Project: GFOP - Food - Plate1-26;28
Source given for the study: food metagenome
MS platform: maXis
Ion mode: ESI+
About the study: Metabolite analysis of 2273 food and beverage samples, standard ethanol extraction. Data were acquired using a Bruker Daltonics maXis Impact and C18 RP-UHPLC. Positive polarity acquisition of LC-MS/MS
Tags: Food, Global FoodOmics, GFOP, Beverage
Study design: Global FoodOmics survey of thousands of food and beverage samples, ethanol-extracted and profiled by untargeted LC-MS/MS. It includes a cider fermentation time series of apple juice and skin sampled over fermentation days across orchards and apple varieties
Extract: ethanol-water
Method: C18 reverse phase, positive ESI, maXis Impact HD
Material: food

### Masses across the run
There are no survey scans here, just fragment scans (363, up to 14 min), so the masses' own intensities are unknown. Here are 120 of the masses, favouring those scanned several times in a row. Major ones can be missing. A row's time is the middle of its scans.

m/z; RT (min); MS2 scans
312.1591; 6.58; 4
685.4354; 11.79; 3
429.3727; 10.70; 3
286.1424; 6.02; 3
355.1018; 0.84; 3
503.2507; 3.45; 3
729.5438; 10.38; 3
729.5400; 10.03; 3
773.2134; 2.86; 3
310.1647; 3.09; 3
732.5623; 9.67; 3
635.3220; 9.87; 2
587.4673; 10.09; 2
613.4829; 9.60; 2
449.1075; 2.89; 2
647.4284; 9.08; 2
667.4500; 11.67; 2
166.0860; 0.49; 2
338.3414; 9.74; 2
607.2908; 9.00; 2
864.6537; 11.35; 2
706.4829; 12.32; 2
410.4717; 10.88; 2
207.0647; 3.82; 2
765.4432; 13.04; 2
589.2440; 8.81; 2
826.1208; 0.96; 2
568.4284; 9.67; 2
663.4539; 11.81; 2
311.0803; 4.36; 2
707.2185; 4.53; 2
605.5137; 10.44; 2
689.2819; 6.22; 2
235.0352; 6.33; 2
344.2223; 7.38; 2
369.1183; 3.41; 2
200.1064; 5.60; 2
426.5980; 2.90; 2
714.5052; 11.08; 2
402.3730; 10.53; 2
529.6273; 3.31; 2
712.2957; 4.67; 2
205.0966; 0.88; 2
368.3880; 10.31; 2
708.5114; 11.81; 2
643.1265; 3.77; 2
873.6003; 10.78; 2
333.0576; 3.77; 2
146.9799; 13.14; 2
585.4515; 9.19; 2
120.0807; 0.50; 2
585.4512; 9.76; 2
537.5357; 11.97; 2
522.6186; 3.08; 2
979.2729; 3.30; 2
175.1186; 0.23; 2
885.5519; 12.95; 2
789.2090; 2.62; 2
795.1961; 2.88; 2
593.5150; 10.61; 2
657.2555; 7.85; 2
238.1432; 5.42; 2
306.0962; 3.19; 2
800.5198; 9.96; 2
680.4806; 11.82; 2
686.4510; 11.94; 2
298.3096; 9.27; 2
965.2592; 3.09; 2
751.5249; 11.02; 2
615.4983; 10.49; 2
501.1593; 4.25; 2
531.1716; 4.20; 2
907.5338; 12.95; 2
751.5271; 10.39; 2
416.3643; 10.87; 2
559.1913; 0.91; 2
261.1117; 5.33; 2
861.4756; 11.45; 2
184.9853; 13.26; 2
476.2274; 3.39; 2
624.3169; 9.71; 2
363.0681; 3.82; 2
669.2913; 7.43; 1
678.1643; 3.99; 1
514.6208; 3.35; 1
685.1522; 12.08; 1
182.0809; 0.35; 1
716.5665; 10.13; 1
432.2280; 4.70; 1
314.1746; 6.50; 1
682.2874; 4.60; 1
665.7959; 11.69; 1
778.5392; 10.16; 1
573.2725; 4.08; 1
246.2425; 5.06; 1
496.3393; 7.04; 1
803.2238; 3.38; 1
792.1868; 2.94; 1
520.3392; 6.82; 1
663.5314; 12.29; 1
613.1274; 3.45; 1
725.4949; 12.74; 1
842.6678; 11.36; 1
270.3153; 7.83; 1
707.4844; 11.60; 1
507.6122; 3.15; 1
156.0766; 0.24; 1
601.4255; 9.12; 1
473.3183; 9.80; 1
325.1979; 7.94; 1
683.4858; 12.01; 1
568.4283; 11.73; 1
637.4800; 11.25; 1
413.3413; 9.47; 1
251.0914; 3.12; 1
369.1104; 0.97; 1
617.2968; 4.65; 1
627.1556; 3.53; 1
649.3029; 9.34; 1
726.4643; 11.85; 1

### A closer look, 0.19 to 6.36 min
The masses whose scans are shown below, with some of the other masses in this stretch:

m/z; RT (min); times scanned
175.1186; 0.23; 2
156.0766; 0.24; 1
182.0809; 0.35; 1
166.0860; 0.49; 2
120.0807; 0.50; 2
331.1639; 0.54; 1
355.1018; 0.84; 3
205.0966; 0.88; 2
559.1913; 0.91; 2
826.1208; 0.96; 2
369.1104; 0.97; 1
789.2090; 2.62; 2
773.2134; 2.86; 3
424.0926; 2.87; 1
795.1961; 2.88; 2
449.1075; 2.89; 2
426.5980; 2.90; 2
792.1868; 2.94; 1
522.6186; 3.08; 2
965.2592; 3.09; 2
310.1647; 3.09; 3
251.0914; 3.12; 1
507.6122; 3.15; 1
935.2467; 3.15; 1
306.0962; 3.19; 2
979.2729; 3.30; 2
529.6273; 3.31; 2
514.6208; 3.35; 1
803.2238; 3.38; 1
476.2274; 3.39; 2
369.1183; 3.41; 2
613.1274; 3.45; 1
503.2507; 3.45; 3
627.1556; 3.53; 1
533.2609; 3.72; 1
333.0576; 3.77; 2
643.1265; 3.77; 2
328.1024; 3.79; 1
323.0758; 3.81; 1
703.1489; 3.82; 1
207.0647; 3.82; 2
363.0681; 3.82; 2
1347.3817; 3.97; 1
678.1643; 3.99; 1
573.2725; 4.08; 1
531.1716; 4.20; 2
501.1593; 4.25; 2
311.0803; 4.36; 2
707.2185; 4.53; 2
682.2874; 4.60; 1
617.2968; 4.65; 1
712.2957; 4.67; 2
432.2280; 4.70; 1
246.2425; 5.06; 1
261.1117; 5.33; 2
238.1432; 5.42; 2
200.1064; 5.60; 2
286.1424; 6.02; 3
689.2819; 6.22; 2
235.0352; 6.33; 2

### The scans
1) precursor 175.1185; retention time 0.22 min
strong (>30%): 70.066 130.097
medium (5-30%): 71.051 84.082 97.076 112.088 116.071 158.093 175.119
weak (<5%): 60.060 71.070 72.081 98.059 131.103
Arginine, C6H14N4O2, [M+H]+, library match (level 2). SMILES N=C(N)NCCCC(N)C(=O)O Isomers are not excluded. Belongs to Organic acids and derivatives > Carboxylic acids and derivatives.
Peak assignments:
175.119: C6H15N4O2+ (precursor)
130.097: C5H12N3O+
116.071: C5H10NO2+ (*CCCC(N)C(=O)O)

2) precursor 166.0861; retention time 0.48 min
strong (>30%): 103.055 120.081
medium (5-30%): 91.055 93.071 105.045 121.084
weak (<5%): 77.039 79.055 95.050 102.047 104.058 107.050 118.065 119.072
Phenylalanine, C9H11NO2, [M+H]+, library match (level 2). SMILES NC(Cc1ccccc1)C(=O)O Isomers are not excluded. Compound class: Carboxylic acids and derivatives.
Peak assignments:
120.081: C8H10N+ phenylalanine immonium
118.065: C8H8N+
103.055: C8H7+
95.050: C6H7O+
93.071: C7H9+ (*Cc1ccccc1)
91.055: C7H7+ benzyl/tropylium

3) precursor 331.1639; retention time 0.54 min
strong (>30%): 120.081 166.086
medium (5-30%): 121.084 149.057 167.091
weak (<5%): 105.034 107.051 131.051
Appears at about the same time as scan 2, and the two masses fit one molecule, C9H11NO2, as [M+H]+ there and [2M+H]+ here. The ion is then C18H23N2O4+.
Peak assignments:
166.086: C9H12NO2+
120.081: C8H10N+

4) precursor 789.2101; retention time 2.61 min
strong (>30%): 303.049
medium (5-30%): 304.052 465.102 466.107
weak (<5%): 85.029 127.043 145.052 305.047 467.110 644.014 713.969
Ion formula C33H41O22+; adduct and structure open. (p = 0.99). Likely class: Flavonoids.
Peak assignments:
465.102: C21H21O12+
303.049: C15H11O7+

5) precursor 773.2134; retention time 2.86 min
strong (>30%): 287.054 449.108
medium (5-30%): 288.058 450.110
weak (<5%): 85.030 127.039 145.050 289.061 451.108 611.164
Ion formula C33H41O21+; adduct and structure open. (p = 1.00). Likely class: Flavonoids.
Peak assignments:
449.108: C21H21O11+
287.054: C15H11O6+

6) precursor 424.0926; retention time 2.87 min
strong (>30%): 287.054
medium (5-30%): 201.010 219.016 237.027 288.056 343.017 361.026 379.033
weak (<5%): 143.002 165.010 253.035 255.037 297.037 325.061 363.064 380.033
Best ion formula, uncertain: C17H20NaO11+. The selected precursor is its M+1 isotope peak. (p = 0.60)

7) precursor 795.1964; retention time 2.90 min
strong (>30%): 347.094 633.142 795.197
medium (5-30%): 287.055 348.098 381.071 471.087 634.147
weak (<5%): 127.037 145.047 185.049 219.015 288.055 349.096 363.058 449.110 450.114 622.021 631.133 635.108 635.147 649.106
Likely formula C33H40O21 ([M+Na]+, ion C33H40NaO21+). (p = 0.98). Likely class: Flavonoids.
Peak assignments:
795.197: C33H40NaO21+ (precursor)
633.142: C27H30NaO16+
471.087: C21H20NaO11+
349.096: C10H21O13+
347.094: C12H20NaO10+
287.055: C15H11O6+
145.047: C4H10NaO4+
127.037: C4H8NaO3+
Structure candidates for C33H40O21 [M+Na]+, most likely first:
0.07 Kaempferol 3-sophoroside-7-glucoside, O=c1c(OC2OC(CO)C(O)C(O)C2OC2OC(CO)C(O)C(O)C2O)c(-c2ccc(O)cc2)oc2cc(OC3OC(CO)C(O)C(O)C3O)cc(O)c12
0.05 O=c1c(OC2OC(CO)C(O)C(O)C2O)c(-c2ccc(O)cc2)oc2cc(OC3OC(CO)C(O)C(O)C3OC3OC(CO)C(O)C(O)C3O)cc(O)c12
0.88 none of these

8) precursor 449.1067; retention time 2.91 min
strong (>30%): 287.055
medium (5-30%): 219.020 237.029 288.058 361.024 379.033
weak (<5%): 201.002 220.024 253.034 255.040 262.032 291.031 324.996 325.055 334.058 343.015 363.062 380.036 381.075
Ion formula C21H21O11+; adduct and structure open. (p = 1.00).
Peak assignments:
287.055: C15H11O6+
201.002: C7H5O7+

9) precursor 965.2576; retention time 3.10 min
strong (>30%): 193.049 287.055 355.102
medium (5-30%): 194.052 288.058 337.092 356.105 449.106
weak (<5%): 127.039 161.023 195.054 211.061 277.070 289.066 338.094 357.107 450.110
[M+H]+ of C43H48O25; a weak lead is COc1cc(C=CC(=O)OC2C(OC3C(Oc4c(-c5ccc(O)cc5)oc5cc(OC6OC(CO)C(O)C(O)C6O)cc(O)c5c4=O)OC(CO)C(O)C3O)OC(CO)C(O)C2O)cc(O)c1O or something close to it. (p = 0.53). Likely class: Flavonoids.
Peak assignments:
449.106: C21H21O11+
355.102: C16H19O9+
337.092: C16H17O8+
287.055: C15H11O6+
193.049: C10H9O4+
Structure candidates for C43H48O25 [M+H]+, most likely first:
0.15 COc1cc(C=CC(=O)OC2C(OC3C(Oc4c(-c5ccc(O)cc5)oc5cc(OC6OC(CO)C(O)C(O)C6O)cc(O)c5c4=O)OC(CO)C(O)C3O)OC(CO)C(O)C2O)cc(O)c1O
0.85 none of these

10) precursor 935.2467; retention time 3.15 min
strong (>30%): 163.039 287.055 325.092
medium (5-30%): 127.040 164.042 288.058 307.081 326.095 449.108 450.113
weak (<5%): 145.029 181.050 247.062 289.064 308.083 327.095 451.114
[M+H]+ of C42H46O24; a weak lead is O=C(C=Cc1ccc(O)c(O)c1)OC1C(OC2C(Oc3c(-c4ccc(O)cc4)oc4cc(OC5OC(CO)C(O)C(O)C5O)cc(O)c4c3=O)OC(CO)C(O)C2O)OC(CO)C(O)C1O or something close to it. (p = 0.53). Likely class: Flavonoids.
Peak assignments:
449.108: C21H21O11+
325.092: C15H17O8+
307.081: C15H15O7+
287.055: C15H11O6+
163.039: C9H7O3+
127.040: C6H7O3+
Structure candidates for C42H46O24 [M+H]+, most likely first:
0.36 O=C(C=Cc1ccc(O)c(O)c1)OC1C(OC2C(Oc3c(-c4ccc(O)cc4)oc4cc(OC5OC(CO)C(O)C(O)C5O)cc(O)c4c3=O)OC(CO)C(O)C2O)OC(CO)C(O)C1O
0.06 O=C(C=Cc1ccc(O)c(O)c1)OC1C(O)C(CO)OC(OC2C(Oc3c(-c4ccc(O)cc4)oc4cc(OC5OC(CO)C(O)C(O)C5O)cc(O)c4c3=O)OC(CO)C(O)C2O)C1O
0.06 O=C(C=Cc1ccc(O)c(O)c1)OCC1OC(OC2C(Oc3c(-c4ccc(O)cc4)oc4cc(OC5OC(CO)C(O)C(O)C5O)cc(O)c4c3=O)OC(CO)C(O)C2O)C(O)C(O)C1O
0.06 O=C(C=Cc1ccc(O)c(O)c1)OCC1OC(Oc2c(-c3ccc(O)cc3)oc3cc(OC4OC(CO)C(O)C(O)C4O)cc(O)c3c2=O)C(OC2OC(CO)C(O)C(O)C2O)C(O)C1O
0.46 none of these

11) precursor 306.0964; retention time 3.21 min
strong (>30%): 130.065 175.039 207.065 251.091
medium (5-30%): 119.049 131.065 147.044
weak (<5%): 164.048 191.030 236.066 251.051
Best ion formula, uncertain: C15H16NO6+. (p = 0.70).
Peak assignments:
251.091: C13H15O5+
207.065: C11H11O4+
175.039: C10H7O3+
147.044: C9H7O2+
130.065: C9H8N+
119.049: C8H7O+
Structure candidates, most likely first:
0.12 O=C1OC2C(O)COC2(O)C1(O)Cc1c[nH]c2ccccc12 as [M+H]+
0.05 O=C(O)C1OC([n+]2ccc3ccccc3c2)C(O)C(O)C1O as [M]+ (in silico)
0.05 O=C(O)C1OC([n+]2cccc3ccccc32)C(O)C(O)C1O as [M]+ (in silico)
0.78 none of these

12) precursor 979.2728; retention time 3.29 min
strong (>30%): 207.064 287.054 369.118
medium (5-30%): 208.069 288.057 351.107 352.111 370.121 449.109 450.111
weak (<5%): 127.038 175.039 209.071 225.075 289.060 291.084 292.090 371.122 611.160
[M+H]+ of C44H50O25; a weak lead is COc1cc(C=CC(=O)OC2C(OC3C(Oc4c(-c5ccc(O)cc5)oc5cc(OC6OC(CO)C(O)C(O)C6O)cc(O)c5c4=O)OC(CO)C(O)C3O)OC(CO)C(O)C2O)cc(OC)c1O or something close to it. (p = 0.53). Likely class: Flavonoids.
Peak assignments:
449.109: C21H21O11+
369.118: C17H21O9+
351.107: C17H19O8+
287.054: C15H11O6+
207.064: C11H11O4+
Structure candidates for C44H50O25 [M+H]+, most likely first:
0.11 COc1cc(C=CC(=O)OC2C(OC3C(Oc4c(-c5ccc(O)cc5)oc5cc(OC6OC(CO)C(O)C(O)C6O)cc(O)c5c4=O)OC(CO)C(O)C3O)OC(CO)C(O)C2O)cc(OC)c1O
0.10 COc1cc(C=CC(=O)OC2C(Oc3c(-c4ccc(O)cc4)oc4cc(OC5OC(CO)C(O)C(O)C5OC5OC(CO)C(O)C(O)C5O)cc(O)c4c3=O)OC(CO)C(O)C2O)cc(OC)c1O
0.04 COc1cc(C=CC(=O)OCC2OC(OC3C(Oc4c(-c5ccc(O)cc5)oc5cc(OC6OC(CO)C(O)C(O)C6O)cc(O)c5c4=O)OC(CO)C(O)C3O)C(O)C(O)C2O)cc(OC)c1O
0.75 none of these

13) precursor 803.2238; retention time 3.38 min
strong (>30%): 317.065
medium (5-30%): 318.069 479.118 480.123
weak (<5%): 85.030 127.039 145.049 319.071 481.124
Likely formula C34H42O22 ([M+H]+, ion C34H43O22+). (p = 0.98). Likely class: Flavonoids.
Peak assignments:
479.118: C22H23O12+
317.065: C16H13O7+
Structure candidates for C34H42O22 [M+H]+, most likely first:
0.21 COc1cc(-c2oc3cc(OC4OC(COC5OC(CO)C(O)C(O)C5O)C(O)C(O)C4O)cc(O)c3c(=O)c2OC2OC(CO)C(O)C(O)C2O)ccc1O
0.05 Brassicoside, COc1cc(-c2oc3cc(OC4OC(CO)C(O)C(O)C4O)cc(O)c3c(=O)c2OC2OC(CO)C(O)C(O)C2OC2OC(CO)C(O)C(O)C2O)ccc1O
0.05 COc1cc(-c2oc3cc(OC4OC(CO)C(O)C(O)C4OC4OC(CO)C(O)C(O)C4O)cc(O)c3c(=O)c2OC2OC(CO)C(O)C(O)C2O)ccc1O (in silico)
0.04 Isorhamnetin 3-gentiobioside-7-glucoside, COc1cc(-c2oc3cc(OC4OC(CO)C(O)C(O)C4O)cc(O)c3c(=O)c2OC2OC(COC3OC(CO)C(O)C(O)C3O)C(O)C(O)C2O)ccc1O
0.65 none of these

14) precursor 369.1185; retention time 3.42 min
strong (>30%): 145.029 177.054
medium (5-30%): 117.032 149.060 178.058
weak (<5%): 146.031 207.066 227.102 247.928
[M+H]+ of 4-Feruloylquinic acid (C17H20O9); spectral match. COc1cc(C=CC(=O)OC2C(O)CC(O)(C(=O)O)CC2O)ccc1O The spectrum does not separate it from 3-O-Feruloylquinic acid (COc1cc(C=CC(=O)OC2CC(O)(C(=O)O)CC(O)C2O)ccc1O). Compound class: Organic oxygen compounds / Organooxygen compounds.
Peak assignments:
177.054: C10H9O3+
149.060: C9H9O2+
145.029: C9H5O2+

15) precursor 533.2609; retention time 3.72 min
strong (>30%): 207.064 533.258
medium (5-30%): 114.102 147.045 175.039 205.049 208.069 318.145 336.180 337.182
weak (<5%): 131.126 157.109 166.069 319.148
Likely formula C25H40O12 ([M+H]+, ion C25H41O12+). A better scan would help confirm this. (p = 0.73).
Peak assignments:
533.258: C25H41O12+ (precursor)
207.064: C11H11O4+
205.049: C11H9O4+
175.039: C10H7O3+
147.045: C9H7O2+

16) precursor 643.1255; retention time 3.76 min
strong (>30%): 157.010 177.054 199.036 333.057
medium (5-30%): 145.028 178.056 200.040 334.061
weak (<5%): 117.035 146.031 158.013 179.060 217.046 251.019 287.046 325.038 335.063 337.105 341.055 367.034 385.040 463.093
Ion formula C28H28NaO16+; adduct and structure open. (p = 1.00). Likely class: Cinnamic acids and derivatives.
Peak assignments:
333.057: C14H14NaO8+
199.036: C10H8NaO3+
177.054: C10H9O3+
157.010: C4H6NaO5+
145.028: C9H5O2+

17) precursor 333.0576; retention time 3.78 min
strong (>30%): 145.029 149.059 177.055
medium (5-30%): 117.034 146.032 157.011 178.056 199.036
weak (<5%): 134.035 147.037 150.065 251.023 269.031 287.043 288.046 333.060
[M+Na]+ of C14H14O8, probably feruloyl malate, COc1cc(C=CC(=O)OC(CC(=O)O)C(=O)O)ccc1O. (p = 0.80). Likely class: Cinnamic acids and derivatives.
Peak assignments:
333.060: C14H14NaO8+ (precursor)
199.036: C10H8NaO3+
177.055: C10H9O3+ feruloyl acylium
157.011: C4H6NaO5+
149.059: C9H9O2+ (*C=Cc1ccc(O)c(OC)c1)
145.029: C9H5O2+
117.034: C8H5O+
Structure candidates for C14H14O8 [M+Na]+, most likely first:
0.80 feruloyl malate, COc1cc(C=CC(=O)OC(CC(=O)O)C(=O)O)ccc1O
0.20 none of these

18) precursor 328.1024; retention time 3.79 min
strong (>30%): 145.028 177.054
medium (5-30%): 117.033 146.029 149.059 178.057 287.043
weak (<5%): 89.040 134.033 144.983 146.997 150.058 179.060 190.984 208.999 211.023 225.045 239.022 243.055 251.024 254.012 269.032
Elutes with scan 17, and together they fit one molecule, C14H14O8, as [M+Na]+ there and [M+NH4]+ here. Neutral formula C14H14O8 ([M+NH4]+); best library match feruloyl malate, SMILES COc1cc(C=CC(=O)OC(CC(=O)O)C(=O)O)ccc1O. Class: Phenylpropanoids and polyketides / Cinnamic acids and derivatives.
Peak assignments:
177.054: C10H9O3+ feruloyl acylium
149.059: C9H9O2+ (*C=Cc1ccc(O)c(OC)c1)
145.028: C9H5O2+
117.033: C8H5O+

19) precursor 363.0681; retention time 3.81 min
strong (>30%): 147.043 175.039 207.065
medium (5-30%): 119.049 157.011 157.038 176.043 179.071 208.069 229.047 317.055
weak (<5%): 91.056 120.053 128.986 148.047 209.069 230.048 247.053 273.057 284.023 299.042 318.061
[M+Na]+ of C15H16O9, probably Sinapoyl malate, COc1cc(C=CC(=O)OC(CC(=O)O)C(=O)O)cc(OC)c1O. (p = 0.73). Likely class: Cinnamic acids and derivatives.
Peak assignments:
229.047: C11H10NaO4+
207.065: C11H11O4+ (*C(=O)C=Cc1cc(OC)c(O)c(OC)c1)
175.039: C10H7O3+
157.011: C4H6NaO5+
147.043: C9H7O2+ coumaroyl acylium
119.049: C8H7O+
Structure candidates for C15H16O9 [M+Na]+, most likely first:
0.73 Sinapoyl malate, COc1cc(C=CC(=O)OC(CC(=O)O)C(=O)O)cc(OC)c1O
0.06 COc1cc(C=CC(=O)OC(=O)C(O)CC(=O)O)cc(OC)c1O
0.21 none of these

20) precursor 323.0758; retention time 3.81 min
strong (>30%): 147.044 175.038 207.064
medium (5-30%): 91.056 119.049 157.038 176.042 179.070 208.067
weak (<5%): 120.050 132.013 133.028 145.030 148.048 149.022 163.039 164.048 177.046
Elutes with scan 19, and the two masses fit one molecule, C15H16O9, as [M+Na]+ there and [M+H-H2O]+ here. So this ion is probably C15H15O8+.
Peak assignments:
207.064: C11H11O4+
179.070: C10H11O3+
175.038: C10H7O3+
147.044: C9H7O2+
119.049: C8H7O+

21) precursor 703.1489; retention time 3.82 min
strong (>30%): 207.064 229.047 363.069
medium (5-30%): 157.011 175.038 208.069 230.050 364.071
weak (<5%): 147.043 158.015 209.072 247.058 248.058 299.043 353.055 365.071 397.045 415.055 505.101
Elutes with scan 19, and together they fit one molecule, C15H16O9, as [M+Na]+ there and [2M+Na]+ here. That would make the ion C30H32NaO18+.
Peak assignments:
247.058: C11H12NaO5+
229.047: C11H10NaO4+
207.064: C11H11O4+
175.038: C10H7O3+
157.011: C4H6NaO5+

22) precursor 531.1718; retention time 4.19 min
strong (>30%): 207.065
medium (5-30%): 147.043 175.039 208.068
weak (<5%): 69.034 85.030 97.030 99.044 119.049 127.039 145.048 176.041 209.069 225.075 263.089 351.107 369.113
Ion formula C23H31O14+; adduct and structure open. (p = 1.00). Likely class: Cinnamic acids and derivatives.
Peak assignments:
207.065: C11H11O4+
175.039: C10H7O3+
147.043: C9H7O2+
127.039: C6H7O3+

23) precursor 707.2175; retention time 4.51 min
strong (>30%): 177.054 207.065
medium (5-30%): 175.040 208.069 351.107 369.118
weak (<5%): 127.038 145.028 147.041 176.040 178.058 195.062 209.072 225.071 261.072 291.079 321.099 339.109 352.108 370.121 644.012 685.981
Ion formula C33H39O17+; adduct and structure open. (p = 0.96). Likely class: Cinnamic acids and derivatives.
Peak assignments:
369.118: C17H21O9+
351.107: C17H19O8+
207.065: C11H11O4+
177.054: C10H9O3+
Structure candidates for C33H40O18 [M+H-H2O]+, most likely first:
0.06 2-Feruloyl-1-sinapoylgentiobiose, COc1cc(C=CC(=O)OC2C(OC(=O)C=Cc3cc(OC)c(O)c(OC)c3)OC(COC3OC(CO)C(O)C(O)C3O)C(O)C2O)ccc1O
0.04 Arillanin A, COc1cc(C=CC(=O)OC2C(O)C(CO)OC2(CO)OC2OC(COC(=O)C=Cc3cc(OC)c(O)c(OC)c3)C(O)C(O)C2O)ccc1O
0.03 COc1cc(C=CC(=O)OC2C(O)C(CO)OC(OC3(CO)OC(COC(=O)C=Cc4cc(OC)c(O)c(OC)c4)C(O)C3O)C2O)ccc1O
0.87 none of these

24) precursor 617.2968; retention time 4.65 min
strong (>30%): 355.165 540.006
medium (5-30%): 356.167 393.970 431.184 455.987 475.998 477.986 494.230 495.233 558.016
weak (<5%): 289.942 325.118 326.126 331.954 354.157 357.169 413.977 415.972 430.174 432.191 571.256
Likely formula C34H40N4O7 ([M+H]+, ion C34H41N4O7+). (p = 0.95). Likely class: Tetrapyrroles and derivatives.
Peak assignments:
431.184: C27H27O5+
355.165: C20H23N2O4+

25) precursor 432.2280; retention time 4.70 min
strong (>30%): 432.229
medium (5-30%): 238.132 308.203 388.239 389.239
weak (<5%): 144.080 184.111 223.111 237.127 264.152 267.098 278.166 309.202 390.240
Neutral losses: CO2 to 388.239. Small ions: 144.080 C10H10N+.

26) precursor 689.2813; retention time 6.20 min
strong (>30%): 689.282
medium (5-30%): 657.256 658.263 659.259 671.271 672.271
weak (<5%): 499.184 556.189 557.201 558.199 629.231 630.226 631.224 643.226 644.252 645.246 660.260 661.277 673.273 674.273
Neutral losses: H2O to 671.271, CH4O to 657.256. Candidate ion formulas, none certain: C39H42N2NaO8+, score 0.16.

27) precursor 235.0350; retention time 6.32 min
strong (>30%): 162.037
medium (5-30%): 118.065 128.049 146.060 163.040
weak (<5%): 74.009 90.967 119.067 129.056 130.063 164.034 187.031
Likely formula C11H10N2S2 ([M+H]+, ion C11H11N2S2+). (p = 0.83).
Peak assignments:
162.037: C9H8NS+
128.049: C9H6N+
118.065: C8H8N+
Structure candidates for C11H10N2S2 [M+H]+, most likely first:
0.45 Cyclobrassinin, CSC1=NCc2c([nH]c3ccccc23)S1
0.12 2-methylsulfanyl-4,5-dihydro-[1,3]thiazino[5,6-b]indole, CSC1=NCc2[nH]c3ccccc3c2S1
0.04 CSC1=NCc2c[nH]c3cccc(c23)S1
0.39 none of these

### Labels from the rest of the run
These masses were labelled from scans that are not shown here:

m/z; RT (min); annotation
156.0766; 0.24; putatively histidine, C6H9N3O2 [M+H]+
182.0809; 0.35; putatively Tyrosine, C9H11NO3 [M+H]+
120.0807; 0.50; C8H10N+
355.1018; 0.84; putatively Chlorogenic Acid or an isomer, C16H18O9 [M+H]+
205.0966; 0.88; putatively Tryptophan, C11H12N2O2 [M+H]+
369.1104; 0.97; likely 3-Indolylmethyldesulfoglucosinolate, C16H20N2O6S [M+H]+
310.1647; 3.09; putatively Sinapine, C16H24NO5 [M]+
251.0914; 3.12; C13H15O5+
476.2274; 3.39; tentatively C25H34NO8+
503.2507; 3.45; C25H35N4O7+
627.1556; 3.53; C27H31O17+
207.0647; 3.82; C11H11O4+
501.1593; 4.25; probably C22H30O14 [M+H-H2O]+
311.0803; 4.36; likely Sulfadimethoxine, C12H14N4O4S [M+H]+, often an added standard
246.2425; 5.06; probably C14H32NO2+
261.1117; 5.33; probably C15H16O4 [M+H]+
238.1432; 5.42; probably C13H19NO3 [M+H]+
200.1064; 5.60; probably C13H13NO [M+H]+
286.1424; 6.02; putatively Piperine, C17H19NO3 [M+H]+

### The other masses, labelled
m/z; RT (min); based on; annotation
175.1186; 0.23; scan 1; putatively Arginine, C6H14N4O2 [M+H]+
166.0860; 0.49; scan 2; putatively Phenylalanine, C9H11NO2 [M+H]+
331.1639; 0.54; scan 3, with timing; probably [2M+H]+ of the molecule that gives 166.0860 (putatively Phenylalanine)
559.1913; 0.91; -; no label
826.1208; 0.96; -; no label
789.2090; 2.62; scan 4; C33H41O22+
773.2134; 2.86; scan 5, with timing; probably [M+H]+ of the molecule that gives 795.1961 (C33H40O21)
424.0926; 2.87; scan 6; perhaps an isotope peak of C17H20NaO11+
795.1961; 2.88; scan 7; probably C33H40O21 [M+Na]+
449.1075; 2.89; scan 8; C21H21O11+
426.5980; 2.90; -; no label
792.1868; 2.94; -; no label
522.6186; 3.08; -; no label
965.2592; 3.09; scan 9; tentatively COc1cc(C=CC(=O)OC2C(OC3C(Oc4c(-c5ccc(O)cc5)oc5cc(OC6OC(CO)C(O)C(O)C6O)cc(O)c5c4=O)OC(CO)C(O)C3O)OC(CO)C(O)C2O)cc(O)c1O or an isomer, C43H48O25 [M+H]+
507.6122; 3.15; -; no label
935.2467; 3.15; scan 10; tentatively O=C(C=Cc1ccc(O)c(O)c1)OC1C(OC2C(Oc3c(-c4ccc(O)cc4)oc4cc(OC5OC(CO)C(O)C(O)C5O)cc(O)c4c3=O)OC(CO)C(O)C2O)OC(CO)C(O)C1O or an isomer, C42H46O24 [M+H]+
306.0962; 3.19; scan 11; tentatively C15H16NO6+
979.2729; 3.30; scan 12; tentatively COc1cc(C=CC(=O)OC2C(OC3C(Oc4c(-c5ccc(O)cc5)oc5cc(OC6OC(CO)C(O)C(O)C6O)cc(O)c5c4=O)OC(CO)C(O)C3O)OC(CO)C(O)C2O)cc(OC)c1O or an isomer, C44H50O25 [M+H]+
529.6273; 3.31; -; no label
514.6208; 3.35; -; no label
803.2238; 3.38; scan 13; probably C34H42O22 [M+H]+
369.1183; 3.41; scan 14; putatively 4-Feruloylquinic acid or an isomer, C17H20O9 [M+H]+
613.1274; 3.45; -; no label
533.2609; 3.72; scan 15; probably C25H40O12 [M+H]+
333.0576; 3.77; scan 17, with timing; probably [M+Na]+ of the molecule that gives 328.1024 (putatively feruloyl malate)
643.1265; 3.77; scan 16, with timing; probably [2M+Na]+ of the molecule that gives 328.1024 (putatively feruloyl malate)
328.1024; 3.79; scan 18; putatively feruloyl malate, C14H14O8 [M+NH4]+
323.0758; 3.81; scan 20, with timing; probably [M+H-H2O]+ of the molecule that gives 363.0681 (likely Sinapoyl malate)
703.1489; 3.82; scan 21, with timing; probably [2M+Na]+ of the molecule that gives 363.0681 (likely Sinapoyl malate)
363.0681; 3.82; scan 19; likely Sinapoyl malate, C15H16O9 [M+Na]+
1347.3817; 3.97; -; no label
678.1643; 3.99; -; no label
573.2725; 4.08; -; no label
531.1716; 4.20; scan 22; C23H31O14+
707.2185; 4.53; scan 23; C33H39O17+
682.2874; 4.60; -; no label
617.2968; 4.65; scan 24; probably C34H40N4O7 [M+H]+
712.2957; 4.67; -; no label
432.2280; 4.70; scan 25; no label
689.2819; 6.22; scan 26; no label
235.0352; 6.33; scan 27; probably C11H10N2S2 [M+H]+

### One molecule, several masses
- At 0.49 min, 2 masses probably come from one molecule, putatively Phenylalanine (C9H11NO2): 166.0860 [M+H]+ and 331.1639 [2M+H]+.
- At 2.88 min, 2 masses probably come from one molecule, C33H40O21: 795.1961 [M+Na]+ and 773.2134 [M+H]+.
- At 3.79 min, 3 masses probably come from one molecule, putatively feruloyl malate (C14H14O8): 328.1024 [M+NH4]+, 333.0576 [M+Na]+ and 643.1265 [2M+Na]+.
- At 3.82 min, 3 masses probably come from one molecule, likely Sinapoyl malate (C15H16O9): 363.0681 [M+Na]+, 323.0758 [M+H-H2O]+ and 703.1489 [2M+Na]+.